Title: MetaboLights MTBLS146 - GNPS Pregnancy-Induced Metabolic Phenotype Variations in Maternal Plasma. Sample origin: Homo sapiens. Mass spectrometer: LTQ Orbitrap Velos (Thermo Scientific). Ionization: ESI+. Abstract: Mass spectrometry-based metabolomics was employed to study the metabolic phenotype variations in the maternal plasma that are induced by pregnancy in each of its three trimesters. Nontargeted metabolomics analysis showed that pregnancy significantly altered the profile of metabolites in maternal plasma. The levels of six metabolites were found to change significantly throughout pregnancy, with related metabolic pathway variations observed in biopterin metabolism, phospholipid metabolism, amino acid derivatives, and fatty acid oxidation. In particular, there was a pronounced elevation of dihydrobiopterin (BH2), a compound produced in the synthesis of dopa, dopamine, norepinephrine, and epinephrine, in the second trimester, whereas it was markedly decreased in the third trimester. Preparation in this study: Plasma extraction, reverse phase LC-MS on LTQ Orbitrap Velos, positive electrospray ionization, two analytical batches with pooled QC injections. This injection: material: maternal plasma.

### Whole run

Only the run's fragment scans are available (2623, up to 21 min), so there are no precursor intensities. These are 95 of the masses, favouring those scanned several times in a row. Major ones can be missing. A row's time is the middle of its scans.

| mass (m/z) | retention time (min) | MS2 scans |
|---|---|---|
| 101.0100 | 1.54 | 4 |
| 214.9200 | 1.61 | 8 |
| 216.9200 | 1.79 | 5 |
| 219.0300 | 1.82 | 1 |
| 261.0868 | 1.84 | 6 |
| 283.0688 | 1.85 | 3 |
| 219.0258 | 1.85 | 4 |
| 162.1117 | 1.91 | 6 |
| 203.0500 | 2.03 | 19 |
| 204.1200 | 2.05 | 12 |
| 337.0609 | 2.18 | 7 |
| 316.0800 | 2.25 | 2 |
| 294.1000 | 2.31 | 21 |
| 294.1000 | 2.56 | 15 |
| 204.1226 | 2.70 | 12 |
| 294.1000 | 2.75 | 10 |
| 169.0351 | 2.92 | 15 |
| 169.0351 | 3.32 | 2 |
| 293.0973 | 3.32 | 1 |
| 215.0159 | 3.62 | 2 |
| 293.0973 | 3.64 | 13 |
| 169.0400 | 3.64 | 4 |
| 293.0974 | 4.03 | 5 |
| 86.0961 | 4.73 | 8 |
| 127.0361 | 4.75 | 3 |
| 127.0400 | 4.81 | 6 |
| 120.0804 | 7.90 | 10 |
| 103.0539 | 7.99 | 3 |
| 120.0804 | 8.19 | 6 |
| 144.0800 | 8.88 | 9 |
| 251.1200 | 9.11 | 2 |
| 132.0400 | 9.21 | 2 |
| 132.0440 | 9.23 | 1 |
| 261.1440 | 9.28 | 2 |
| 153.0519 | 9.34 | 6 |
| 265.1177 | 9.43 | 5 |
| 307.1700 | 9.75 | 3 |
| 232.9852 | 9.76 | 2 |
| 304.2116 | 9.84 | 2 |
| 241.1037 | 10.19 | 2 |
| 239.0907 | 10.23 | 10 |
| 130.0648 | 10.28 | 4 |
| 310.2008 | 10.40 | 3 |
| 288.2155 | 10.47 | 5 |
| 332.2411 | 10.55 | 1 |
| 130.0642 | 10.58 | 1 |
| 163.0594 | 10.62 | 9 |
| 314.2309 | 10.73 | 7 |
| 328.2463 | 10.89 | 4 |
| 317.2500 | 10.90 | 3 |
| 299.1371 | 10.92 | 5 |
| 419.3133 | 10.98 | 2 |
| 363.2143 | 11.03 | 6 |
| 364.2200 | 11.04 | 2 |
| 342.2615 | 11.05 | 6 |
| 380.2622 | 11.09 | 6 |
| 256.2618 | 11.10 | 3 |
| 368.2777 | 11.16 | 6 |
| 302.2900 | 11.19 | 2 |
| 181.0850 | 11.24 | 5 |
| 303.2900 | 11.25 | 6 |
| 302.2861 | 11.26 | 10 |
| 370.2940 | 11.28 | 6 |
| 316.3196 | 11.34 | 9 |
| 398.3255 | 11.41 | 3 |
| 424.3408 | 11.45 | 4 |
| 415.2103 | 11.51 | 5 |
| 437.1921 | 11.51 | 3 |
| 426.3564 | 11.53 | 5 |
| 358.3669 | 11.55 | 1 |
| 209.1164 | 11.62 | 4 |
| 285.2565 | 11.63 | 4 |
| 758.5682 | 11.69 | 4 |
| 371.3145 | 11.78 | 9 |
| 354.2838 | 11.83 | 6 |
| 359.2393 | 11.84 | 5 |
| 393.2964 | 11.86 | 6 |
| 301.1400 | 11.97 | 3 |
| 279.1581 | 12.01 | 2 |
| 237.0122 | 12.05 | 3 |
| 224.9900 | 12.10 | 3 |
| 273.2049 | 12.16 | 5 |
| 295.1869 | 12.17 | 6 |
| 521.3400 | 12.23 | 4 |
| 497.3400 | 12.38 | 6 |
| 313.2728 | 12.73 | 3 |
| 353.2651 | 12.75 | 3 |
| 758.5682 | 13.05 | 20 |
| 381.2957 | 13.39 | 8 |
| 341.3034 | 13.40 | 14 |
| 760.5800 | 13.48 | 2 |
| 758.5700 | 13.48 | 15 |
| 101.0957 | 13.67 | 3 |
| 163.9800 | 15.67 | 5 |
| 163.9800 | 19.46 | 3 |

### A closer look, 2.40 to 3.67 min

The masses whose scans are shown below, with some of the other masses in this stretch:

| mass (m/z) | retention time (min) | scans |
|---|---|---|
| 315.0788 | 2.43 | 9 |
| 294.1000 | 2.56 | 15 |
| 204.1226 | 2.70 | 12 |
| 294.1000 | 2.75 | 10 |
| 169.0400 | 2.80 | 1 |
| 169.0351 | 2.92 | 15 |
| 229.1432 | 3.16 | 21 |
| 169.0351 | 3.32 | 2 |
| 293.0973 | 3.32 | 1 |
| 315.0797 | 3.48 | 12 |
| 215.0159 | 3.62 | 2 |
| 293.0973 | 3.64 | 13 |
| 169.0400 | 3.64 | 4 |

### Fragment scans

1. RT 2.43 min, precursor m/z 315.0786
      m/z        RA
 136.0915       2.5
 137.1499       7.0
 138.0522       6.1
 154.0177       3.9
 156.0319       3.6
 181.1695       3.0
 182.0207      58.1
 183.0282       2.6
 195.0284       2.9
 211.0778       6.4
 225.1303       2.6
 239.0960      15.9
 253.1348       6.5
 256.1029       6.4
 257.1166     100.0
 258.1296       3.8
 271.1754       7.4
Tentative composition C10H16N2NaO8+. A better scan would help confirm this. Some main peaks are unassigned, so the spectrum may be mixed.

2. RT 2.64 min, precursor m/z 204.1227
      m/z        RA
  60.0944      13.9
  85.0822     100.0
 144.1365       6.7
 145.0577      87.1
Tentative composition C9H18NO4+. A better scan would help confirm this. Some main peaks are unassigned, so the spectrum may be mixed.

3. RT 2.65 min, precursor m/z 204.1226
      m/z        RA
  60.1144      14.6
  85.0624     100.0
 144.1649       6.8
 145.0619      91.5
Tentative composition C9H18NO4+. A better scan would help confirm this. Some main peaks are unassigned, so the spectrum may be mixed.

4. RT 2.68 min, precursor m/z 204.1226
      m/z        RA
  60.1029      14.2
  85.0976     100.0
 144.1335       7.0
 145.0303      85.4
Tentative composition C9H18NO4+. A better scan would help confirm this. Some main peaks are unassigned, so the spectrum may be mixed.

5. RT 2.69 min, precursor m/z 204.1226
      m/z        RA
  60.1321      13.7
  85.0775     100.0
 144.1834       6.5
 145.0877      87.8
Tentative composition C9H18NO4+. A better scan would help confirm this. Some main peaks are unassigned, so the spectrum may be mixed.

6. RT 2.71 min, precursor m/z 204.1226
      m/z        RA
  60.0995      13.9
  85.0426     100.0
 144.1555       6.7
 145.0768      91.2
Tentative composition C9H18NO4+. A better scan would help confirm this. Some main peaks are unassigned, so the spectrum may be mixed.

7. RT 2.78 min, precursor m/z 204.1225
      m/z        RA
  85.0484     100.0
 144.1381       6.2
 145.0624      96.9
Tentative composition C9H18NO4+. A better scan would help confirm this.

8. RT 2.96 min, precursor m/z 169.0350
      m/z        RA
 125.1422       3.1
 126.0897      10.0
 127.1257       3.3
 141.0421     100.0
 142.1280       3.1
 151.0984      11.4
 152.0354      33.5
Likely Uric acid, O=c1[nH]c(=O)c2[nH]c(O)nc2[nH]1 (C5H4N4O3, [M+H]+). A better scan would help confirm this. Confidence 0.73.
Assigned peaks:
- 141.0421 = C4H5N4O2+ (CO lost)
Ranked candidates for C5H4N4O3 [M+H]+:
- Uric acid, O=c1[nH]c(=O)c2[nH]c(O)nc2[nH]1: 73%
- something else: 27%

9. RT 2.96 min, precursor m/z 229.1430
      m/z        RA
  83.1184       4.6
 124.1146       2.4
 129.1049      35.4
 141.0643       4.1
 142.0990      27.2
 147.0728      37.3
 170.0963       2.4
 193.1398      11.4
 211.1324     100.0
Likely formula C12H20O4 ([M+H]+, ion C12H21O4+). Confidence 0.77.
Assigned peaks:
- 211.1324 = C12H19O3+ (H2O lost)

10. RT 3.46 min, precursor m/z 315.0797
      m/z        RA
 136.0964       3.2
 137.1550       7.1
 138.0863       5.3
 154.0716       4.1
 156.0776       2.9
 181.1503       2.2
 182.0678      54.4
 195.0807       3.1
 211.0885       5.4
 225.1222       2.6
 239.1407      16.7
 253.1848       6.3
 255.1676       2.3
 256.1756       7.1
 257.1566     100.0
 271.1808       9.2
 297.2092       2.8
Tentative composition C10H16N2NaO8+. A better scan would help confirm this. Some main peaks are unassigned, so the spectrum may be mixed.

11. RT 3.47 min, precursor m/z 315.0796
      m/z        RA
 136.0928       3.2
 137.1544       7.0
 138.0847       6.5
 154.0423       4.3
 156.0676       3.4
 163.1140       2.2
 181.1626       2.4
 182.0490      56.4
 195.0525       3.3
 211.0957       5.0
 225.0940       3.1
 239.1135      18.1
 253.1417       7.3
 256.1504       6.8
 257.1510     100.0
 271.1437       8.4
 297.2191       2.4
Tentative composition C10H16N2NaO8+. A better scan would help confirm this. Some main peaks are unassigned, so the spectrum may be mixed.

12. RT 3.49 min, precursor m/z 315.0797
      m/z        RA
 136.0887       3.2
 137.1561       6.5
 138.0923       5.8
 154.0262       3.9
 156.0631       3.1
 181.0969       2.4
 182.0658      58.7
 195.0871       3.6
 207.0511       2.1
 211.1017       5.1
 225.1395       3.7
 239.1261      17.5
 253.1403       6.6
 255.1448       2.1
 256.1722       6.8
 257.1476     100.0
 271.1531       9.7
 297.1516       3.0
Tentative composition C10H16N2NaO8+. A better scan would help confirm this. Some main peaks are unassigned, so the spectrum may be mixed.

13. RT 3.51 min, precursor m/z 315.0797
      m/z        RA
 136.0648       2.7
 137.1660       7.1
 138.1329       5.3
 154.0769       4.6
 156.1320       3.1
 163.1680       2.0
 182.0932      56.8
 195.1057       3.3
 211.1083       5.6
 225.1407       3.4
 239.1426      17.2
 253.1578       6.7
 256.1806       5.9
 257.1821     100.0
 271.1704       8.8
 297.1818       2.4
Tentative composition C10H16N2NaO8+. A better scan would help confirm this. Some main peaks are unassigned, so the spectrum may be mixed.

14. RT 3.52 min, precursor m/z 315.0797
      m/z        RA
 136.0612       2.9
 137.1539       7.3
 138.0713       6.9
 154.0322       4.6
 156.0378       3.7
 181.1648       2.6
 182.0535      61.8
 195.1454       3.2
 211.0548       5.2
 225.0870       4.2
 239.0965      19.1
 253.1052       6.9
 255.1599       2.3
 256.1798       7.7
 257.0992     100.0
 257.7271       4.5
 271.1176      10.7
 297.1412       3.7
Tentative composition C10H16N2NaO8+. A better scan would help confirm this. Some main peaks are unassigned, so the spectrum may be mixed.

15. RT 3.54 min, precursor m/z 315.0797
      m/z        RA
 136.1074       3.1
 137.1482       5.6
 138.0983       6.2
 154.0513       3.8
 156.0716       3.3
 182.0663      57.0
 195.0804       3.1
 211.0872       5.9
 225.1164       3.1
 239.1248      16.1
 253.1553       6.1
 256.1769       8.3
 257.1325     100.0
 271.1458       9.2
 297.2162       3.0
Tentative composition C10H16N2NaO8+. A better scan would help confirm this. Some main peaks are unassigned, so the spectrum may be mixed.

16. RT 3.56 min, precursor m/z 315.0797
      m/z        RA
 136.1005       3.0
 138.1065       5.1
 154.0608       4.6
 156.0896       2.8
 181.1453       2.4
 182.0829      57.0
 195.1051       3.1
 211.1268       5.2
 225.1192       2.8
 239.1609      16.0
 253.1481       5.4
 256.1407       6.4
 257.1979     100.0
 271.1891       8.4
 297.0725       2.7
The ion is C10H16N2NaO8+. A better scan would help confirm this. Some main peaks are unassigned, so the spectrum may be mixed.

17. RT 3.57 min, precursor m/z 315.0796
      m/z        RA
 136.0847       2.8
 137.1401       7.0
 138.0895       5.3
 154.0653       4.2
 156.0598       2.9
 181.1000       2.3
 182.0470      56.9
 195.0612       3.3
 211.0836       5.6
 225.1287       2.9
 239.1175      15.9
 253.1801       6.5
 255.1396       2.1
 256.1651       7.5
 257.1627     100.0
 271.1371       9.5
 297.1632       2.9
Tentative composition C10H16N2NaO8+. A better scan would help confirm this. Some main peaks are unassigned, so the spectrum may be mixed.

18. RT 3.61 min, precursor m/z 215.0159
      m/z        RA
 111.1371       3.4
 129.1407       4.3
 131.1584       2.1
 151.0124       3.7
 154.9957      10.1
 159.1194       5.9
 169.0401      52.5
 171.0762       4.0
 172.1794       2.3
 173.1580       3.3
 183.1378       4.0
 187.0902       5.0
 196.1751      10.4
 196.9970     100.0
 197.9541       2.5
The ion is C6H8NaO7+. A better scan would help confirm this. Some main peaks are unassigned, so the spectrum may be mixed.

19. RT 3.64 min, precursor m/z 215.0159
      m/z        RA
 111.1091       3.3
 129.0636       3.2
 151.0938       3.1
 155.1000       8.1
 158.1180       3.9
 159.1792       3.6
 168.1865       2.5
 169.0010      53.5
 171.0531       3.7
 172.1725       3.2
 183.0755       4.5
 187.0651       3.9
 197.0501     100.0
The ion is C6H8NaO7+. A better scan would help confirm this. Some main peaks are unassigned, so the spectrum may be mixed.

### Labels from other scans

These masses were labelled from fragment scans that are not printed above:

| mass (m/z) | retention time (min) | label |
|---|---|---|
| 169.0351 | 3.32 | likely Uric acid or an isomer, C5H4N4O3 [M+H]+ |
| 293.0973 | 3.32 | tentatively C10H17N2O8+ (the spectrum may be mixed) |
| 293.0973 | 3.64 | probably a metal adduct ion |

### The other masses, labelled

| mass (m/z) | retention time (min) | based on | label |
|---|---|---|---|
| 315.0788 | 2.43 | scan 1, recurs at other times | tentatively C10H16N2NaO8+ (the spectrum may be mixed) (perhaps background, or a peak's tail) |
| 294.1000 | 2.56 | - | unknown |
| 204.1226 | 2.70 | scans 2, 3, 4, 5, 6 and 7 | tentatively C9H18NO4+ (the spectrum may be mixed) |
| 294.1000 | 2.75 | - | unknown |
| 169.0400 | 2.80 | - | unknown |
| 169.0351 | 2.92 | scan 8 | likely Uric acid, C5H4N4O3 [M+H]+ |
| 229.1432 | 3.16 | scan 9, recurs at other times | probably C12H20O4 [M+H]+ (perhaps background, or a peak's tail) |
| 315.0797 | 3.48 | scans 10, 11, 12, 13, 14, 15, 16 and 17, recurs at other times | tentatively C10H16N2NaO8+ (the spectrum may be mixed) (perhaps background, or a peak's tail) |
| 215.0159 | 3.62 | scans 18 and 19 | probably C6H8NaO7+ (the spectrum may be mixed) |
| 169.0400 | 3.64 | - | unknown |